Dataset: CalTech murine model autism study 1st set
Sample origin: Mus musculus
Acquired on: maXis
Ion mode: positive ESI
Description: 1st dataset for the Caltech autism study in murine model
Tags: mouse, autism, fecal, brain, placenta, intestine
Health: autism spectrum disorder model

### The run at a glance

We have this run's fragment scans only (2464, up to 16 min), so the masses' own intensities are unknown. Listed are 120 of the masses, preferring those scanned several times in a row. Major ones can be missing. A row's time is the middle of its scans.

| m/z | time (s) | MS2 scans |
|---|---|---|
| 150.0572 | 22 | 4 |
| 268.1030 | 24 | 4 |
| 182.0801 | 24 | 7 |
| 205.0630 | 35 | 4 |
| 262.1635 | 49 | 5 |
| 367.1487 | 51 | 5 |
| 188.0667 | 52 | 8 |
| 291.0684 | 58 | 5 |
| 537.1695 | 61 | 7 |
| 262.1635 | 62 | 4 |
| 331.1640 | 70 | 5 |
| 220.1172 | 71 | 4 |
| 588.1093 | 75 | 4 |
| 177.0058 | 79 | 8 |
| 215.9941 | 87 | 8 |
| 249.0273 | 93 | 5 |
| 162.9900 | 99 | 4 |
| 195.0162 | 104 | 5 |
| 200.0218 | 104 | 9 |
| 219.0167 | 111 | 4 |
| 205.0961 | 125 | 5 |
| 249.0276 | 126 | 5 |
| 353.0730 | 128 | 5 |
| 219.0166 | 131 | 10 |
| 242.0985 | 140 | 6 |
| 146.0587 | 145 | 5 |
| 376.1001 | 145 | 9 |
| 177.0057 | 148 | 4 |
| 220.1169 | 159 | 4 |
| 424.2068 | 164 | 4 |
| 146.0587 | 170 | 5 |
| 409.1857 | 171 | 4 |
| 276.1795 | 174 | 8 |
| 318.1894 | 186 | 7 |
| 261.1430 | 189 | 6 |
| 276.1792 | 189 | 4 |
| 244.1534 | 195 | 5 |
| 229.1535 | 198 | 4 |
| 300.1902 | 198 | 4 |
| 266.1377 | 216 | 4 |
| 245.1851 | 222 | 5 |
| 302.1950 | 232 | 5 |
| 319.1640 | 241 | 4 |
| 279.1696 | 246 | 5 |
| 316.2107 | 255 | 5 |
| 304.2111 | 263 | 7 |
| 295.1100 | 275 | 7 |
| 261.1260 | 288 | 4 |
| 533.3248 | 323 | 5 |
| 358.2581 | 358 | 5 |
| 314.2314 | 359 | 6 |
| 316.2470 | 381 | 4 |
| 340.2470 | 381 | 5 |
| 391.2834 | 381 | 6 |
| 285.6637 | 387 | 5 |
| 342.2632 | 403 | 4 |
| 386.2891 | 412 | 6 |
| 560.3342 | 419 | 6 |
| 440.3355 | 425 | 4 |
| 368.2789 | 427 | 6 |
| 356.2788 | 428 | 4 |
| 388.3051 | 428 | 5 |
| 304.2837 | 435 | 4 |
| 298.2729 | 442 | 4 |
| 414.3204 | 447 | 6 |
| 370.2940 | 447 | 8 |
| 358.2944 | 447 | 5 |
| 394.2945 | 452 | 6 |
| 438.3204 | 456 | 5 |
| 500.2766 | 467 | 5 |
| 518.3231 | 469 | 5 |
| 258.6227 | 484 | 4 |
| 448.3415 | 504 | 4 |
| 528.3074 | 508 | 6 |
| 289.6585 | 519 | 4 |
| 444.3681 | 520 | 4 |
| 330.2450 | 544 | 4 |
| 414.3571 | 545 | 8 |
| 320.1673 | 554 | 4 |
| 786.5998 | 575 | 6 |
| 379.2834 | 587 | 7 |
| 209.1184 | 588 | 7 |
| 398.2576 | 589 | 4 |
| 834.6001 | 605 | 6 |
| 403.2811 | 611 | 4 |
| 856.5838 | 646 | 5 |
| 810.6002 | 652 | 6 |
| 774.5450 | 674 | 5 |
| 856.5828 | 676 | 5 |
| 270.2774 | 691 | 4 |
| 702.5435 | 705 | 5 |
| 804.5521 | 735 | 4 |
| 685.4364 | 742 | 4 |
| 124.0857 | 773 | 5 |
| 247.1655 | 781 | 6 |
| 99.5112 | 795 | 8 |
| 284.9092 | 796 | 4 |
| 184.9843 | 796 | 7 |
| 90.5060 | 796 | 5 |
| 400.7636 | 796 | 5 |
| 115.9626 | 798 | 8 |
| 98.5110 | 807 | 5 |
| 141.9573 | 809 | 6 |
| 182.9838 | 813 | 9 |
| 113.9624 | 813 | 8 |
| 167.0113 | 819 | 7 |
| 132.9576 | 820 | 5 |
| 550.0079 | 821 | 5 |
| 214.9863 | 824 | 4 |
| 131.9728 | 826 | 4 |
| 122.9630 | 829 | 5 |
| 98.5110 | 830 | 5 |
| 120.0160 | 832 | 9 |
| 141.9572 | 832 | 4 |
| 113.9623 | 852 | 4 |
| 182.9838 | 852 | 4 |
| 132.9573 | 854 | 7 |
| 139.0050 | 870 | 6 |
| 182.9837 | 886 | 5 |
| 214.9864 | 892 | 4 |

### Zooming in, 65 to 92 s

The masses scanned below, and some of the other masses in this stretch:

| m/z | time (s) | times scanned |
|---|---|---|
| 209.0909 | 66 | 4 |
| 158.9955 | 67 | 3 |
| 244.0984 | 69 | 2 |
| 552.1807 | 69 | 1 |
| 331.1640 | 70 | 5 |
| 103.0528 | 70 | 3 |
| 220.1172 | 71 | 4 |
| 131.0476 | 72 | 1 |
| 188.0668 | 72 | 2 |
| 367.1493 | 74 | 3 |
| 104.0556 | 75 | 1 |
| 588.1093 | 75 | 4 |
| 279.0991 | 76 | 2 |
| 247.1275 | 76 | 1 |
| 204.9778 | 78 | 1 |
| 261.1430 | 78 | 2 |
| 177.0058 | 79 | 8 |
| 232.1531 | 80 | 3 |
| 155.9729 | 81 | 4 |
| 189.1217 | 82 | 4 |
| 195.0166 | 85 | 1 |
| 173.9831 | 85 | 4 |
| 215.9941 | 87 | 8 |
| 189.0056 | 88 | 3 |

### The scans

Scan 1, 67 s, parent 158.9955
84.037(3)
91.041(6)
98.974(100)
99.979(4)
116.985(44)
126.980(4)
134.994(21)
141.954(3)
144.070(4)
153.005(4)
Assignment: Reads as inorganic or metal-containing ion.

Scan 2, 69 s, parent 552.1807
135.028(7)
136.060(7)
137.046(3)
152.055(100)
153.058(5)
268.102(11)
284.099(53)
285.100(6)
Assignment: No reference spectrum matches. Formula candidates: C24H30N3O12+ 0.13.

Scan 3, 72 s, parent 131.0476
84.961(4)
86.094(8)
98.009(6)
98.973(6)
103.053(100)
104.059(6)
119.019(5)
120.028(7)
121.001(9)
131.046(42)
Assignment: Tentative composition C9H7O+. This scan alone may not settle the call.
Peak assignments: 103.053 = C8H7+ (loss of CO)

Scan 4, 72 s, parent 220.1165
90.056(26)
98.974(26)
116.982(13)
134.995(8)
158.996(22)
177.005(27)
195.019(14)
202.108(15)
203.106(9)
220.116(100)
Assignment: Tentative composition C9H18NO5+.

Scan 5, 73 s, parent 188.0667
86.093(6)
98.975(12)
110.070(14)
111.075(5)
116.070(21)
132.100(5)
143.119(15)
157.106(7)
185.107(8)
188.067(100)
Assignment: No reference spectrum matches. No formula scored well. Fragments with one fitting formula: 116.070 C5H10NO2+.

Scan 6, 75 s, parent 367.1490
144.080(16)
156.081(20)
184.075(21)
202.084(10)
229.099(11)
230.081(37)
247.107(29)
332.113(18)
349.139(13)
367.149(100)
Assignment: The ion at 184.075 would be the monomer if this is a proton-bound dimer. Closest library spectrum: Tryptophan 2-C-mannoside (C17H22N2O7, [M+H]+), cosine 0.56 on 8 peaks; too weak to name it. No formula scored well. Losses from the precursor: H2O to 349.139. Fragments with one fitting formula: 156.081 C11H10N+, 144.080 C10H10N+.

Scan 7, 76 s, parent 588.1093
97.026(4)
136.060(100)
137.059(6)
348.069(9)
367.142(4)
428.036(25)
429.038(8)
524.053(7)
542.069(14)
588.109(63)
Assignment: [M+H]+ of C17H27N5O14P2; a weak lead is CCOC1OC(COP(=O)(O)OP(=O)(O)OCC2OC(n3cnc4c(N)ncnc43)C(O)C2O)C(O)C1O or something close to it.
Peak assignments: 588.109 = C17H28N5O14P2+ (precursor); 542.069 = C15H22N5O13P2+ (loss of C2H6O); 524.053 = C15H20N5O12P2+; 137.059 = C8H9O2+

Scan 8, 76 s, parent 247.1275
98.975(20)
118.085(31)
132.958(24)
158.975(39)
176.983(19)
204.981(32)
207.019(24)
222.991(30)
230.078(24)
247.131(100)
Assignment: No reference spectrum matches. No formula scored well. Losses from the precursor: C5H7NO3 to 118.085. Fragments with one fitting formula: 118.085 C5H12NO2+.

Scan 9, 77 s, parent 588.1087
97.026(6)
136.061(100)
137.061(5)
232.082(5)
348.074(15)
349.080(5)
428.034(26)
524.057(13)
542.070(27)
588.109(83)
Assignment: Likely CCOC1OC(COP(=O)(O)OP(=O)(O)OCC2OC(n3cnc4c(N)ncnc43)C(O)C2O)C(O)C1O or a close isomer (C17H27N5O14P2, [M+H]+). Class: Purine nucleotides.
Peak assignments: 588.109 = C17H28N5O14P2+ (precursor); 524.057 = C15H20N5O12P2+

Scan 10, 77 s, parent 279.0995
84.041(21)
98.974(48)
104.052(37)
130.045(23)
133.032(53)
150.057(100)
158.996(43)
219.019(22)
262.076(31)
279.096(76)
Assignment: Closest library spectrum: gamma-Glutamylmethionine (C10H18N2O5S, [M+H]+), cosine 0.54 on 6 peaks; too weak to name it. Formula candidates: C10H19N2O5S+ 0.22. Losses from the precursor: C5H7NO3 to 150.057.

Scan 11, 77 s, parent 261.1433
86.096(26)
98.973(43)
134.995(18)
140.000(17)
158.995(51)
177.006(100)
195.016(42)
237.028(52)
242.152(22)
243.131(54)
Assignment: Tentative composition C11H21N2O5+. Another ion of the same compound would help confirm this. Much of the strong signal is not assigned to this ion.

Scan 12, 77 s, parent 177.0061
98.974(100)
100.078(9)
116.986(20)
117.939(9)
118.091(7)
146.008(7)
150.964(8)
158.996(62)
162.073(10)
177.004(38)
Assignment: Reads as inorganic or metal-containing ion.

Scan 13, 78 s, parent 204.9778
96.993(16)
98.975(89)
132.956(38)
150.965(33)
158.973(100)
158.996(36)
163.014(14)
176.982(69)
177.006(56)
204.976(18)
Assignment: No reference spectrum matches. No formula scored well. Losses from the precursor: CO to 176.982, CH2O2 to 158.973.

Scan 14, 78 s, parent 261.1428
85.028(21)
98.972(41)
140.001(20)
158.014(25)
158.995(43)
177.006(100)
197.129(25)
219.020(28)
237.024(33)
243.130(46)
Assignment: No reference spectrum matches. No formula scored well. Losses from the precursor: H2O to 243.130. Fragments with one fitting formula: 85.028 C4H5O2+.

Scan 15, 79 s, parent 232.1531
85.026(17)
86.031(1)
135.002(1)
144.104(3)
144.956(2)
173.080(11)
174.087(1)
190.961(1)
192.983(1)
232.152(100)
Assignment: Ion formula C11H22NO4+; adduct and structure open.

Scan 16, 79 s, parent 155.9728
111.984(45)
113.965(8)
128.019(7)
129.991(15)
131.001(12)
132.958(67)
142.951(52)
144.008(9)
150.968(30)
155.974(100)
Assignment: Reads as inorganic or metal-containing ion.

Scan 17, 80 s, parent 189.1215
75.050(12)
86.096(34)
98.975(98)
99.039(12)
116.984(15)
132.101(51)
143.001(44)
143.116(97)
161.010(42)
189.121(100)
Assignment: Tentative composition C8H17N2O3+. This scan alone may not settle the call.

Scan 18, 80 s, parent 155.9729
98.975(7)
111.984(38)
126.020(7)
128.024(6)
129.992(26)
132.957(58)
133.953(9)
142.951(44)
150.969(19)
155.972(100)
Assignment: Reads as inorganic or metal-containing ion.

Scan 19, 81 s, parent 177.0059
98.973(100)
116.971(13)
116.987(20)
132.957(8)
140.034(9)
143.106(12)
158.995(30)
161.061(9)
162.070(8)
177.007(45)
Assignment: Reads as inorganic or metal-containing ion. This scan alone may not settle the call.

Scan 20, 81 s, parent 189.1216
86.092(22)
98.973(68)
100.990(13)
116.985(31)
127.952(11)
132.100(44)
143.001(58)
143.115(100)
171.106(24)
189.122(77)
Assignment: Tentative composition C8H17N2O3+. This scan alone may not settle the call.

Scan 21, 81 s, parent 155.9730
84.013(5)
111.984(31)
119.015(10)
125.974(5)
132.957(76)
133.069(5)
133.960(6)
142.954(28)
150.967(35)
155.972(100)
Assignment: Reads as inorganic or metal-containing ion.

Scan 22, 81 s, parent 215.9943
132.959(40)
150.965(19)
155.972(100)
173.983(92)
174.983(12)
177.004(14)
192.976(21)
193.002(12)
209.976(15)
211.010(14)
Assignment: Reads as inorganic or metal-containing ion.

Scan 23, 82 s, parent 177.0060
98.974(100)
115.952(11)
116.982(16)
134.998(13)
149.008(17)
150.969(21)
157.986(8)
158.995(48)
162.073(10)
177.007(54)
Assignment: Reads as inorganic or metal-containing ion.

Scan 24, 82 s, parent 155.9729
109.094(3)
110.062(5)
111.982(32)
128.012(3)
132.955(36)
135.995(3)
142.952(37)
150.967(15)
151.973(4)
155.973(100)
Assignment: Reads as inorganic or metal-containing ion.

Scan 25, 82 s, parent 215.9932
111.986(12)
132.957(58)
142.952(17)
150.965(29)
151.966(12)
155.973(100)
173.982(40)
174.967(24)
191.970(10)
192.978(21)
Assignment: Reads as inorganic or metal-containing ion.

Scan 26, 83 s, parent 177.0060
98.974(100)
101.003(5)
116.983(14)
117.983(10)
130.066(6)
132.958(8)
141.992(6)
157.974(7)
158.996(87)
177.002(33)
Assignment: Reads as inorganic or metal-containing ion.

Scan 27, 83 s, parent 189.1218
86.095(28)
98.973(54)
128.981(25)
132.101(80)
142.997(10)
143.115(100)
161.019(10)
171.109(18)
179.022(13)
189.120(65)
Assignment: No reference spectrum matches. No formula scored well. Losses from the precursor: CH2O2 to 143.115. Fragments with one fitting formula: 86.095 C5H12N+. Commonly read as 86.095 (leucine or isoleucine immonium), though other structures fit.

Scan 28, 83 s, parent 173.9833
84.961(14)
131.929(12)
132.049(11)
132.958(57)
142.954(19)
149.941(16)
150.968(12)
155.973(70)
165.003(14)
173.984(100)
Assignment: Tentative composition C3H3ClFN3NaO+. This scan alone may not settle the call.
Peak assignments: 173.984 = C3H3ClFN3NaO+ (precursor); 155.973 = C3HClFN3Na+ (loss of H2O)

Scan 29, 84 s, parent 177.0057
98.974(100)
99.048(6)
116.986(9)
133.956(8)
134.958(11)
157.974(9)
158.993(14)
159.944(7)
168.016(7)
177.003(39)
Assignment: Reads as inorganic or metal-containing ion.

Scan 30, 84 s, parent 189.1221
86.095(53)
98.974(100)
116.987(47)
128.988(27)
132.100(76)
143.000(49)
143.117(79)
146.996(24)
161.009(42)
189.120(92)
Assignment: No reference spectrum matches. No formula scored well. Losses from the precursor: CH2O2 to 143.117. Fragments with one fitting formula: 86.095 C5H12N+. Commonly read as 86.095 (leucine or isoleucine immonium), though other structures fit.

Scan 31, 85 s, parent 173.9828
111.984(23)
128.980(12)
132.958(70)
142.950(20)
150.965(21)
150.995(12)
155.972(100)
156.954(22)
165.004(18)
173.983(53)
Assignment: Tentative composition C3H3ClFN3NaO+. This scan alone may not settle the call.

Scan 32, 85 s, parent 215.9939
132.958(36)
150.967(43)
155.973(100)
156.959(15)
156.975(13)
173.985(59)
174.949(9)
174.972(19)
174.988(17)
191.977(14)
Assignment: Reads as inorganic or metal-containing ion.

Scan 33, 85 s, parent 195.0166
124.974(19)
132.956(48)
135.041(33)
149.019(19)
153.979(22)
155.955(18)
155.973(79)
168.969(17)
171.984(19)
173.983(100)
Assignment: Reads as inorganic or metal-containing ion. This scan alone may not settle the call.

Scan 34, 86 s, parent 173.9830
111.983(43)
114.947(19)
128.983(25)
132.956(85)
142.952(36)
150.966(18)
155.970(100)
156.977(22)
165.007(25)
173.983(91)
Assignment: Tentative composition C3H3ClFN3NaO+. This scan alone may not settle the call.

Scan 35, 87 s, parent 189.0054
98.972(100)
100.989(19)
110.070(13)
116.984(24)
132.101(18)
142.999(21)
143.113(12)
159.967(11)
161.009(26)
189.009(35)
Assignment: Tentative composition C6H6ClN2O3+.
Peak assignments: 161.009 = C5H6ClN2O2+ (loss of CO); 142.999 = C5H4ClN2O+ (loss of CH2O2); 116.984 = C3H2ClN2O+ (loss of C3H4O2); 100.989 = C3H2ClN2+ (loss of C3H4O3)

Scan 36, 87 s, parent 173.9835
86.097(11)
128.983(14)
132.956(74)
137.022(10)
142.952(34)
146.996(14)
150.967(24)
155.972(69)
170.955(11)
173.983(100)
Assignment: Tentative composition C5H4NO4S+. This scan alone may not settle the call.

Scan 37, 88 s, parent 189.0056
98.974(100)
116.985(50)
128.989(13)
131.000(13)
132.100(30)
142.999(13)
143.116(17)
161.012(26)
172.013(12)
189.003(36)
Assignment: C6H6ClN2O3+; most likely C6H5ClN2O3 as [M+H]+. No structure assigned. This scan alone may not settle the call.
Peak assignments: 142.999 = C5H4ClN2O+ (loss of CH2O2); 131.000 = C4H4ClN2O+ (loss of C2H2O2); 116.985 = C3H2ClN2O+ (loss of C3H4O2); 98.974 = C3ClN2+ (loss of C3H6O3)

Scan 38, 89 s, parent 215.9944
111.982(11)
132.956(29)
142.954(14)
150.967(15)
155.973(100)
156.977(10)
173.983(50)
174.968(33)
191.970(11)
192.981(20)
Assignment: Reads as inorganic or metal-containing ion.

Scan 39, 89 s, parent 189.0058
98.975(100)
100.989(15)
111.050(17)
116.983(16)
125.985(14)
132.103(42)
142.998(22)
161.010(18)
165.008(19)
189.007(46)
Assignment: Tentative composition C6H6ClN2O3+. This scan alone may not settle the call.

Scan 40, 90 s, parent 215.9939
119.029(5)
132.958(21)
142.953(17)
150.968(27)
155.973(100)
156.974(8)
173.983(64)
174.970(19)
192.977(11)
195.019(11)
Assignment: Reads as inorganic or metal-containing ion.

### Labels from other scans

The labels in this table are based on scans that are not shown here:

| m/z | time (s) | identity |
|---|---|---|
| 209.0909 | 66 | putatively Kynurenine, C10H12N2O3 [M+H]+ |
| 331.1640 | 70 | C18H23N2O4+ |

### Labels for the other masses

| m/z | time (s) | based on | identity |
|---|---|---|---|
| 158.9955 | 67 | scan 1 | probably an inorganic or metal-containing ion |
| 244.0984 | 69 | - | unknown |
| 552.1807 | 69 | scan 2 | unknown |
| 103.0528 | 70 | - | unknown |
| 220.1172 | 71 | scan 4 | tentatively C9H18NO5+ |
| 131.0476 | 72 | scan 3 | tentatively C9H7O+ |
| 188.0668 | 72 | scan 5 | unknown |
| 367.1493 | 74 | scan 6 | unknown |
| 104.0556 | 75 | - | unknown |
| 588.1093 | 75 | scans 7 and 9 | likely CCOC1OC(COP(=O)(O)OP(=O)(O)OCC2OC(n3cnc4c(N)ncnc43)C(O)C2O)C(O)C1O or an isomer, C17H27N5O14P2 [M+H]+ |
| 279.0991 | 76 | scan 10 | unknown |
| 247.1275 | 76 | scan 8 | unknown |
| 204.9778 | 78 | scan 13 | unknown |
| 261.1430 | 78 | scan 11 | tentatively C11H21N2O5+ (the spectrum may be mixed) |
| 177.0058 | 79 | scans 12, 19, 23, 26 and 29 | probably an inorganic or metal-containing ion |
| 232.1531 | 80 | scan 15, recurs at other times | probably C11H22NO4+ (perhaps background, or a peak's tail) |
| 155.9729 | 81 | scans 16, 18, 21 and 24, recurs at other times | probably an inorganic or metal-containing ion (perhaps background, or a peak's tail) |
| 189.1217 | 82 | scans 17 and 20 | tentatively C8H17N2O3+ |
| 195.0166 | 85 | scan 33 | probably an inorganic or metal-containing ion |
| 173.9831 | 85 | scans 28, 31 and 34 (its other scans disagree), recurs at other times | tentatively C3H3ClFN3NaO+ (perhaps background, or a peak's tail) |
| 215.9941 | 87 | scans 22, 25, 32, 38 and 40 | probably an inorganic or metal-containing ion |
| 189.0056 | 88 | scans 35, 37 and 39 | probably C6H5ClN2O3 [M+H]+ |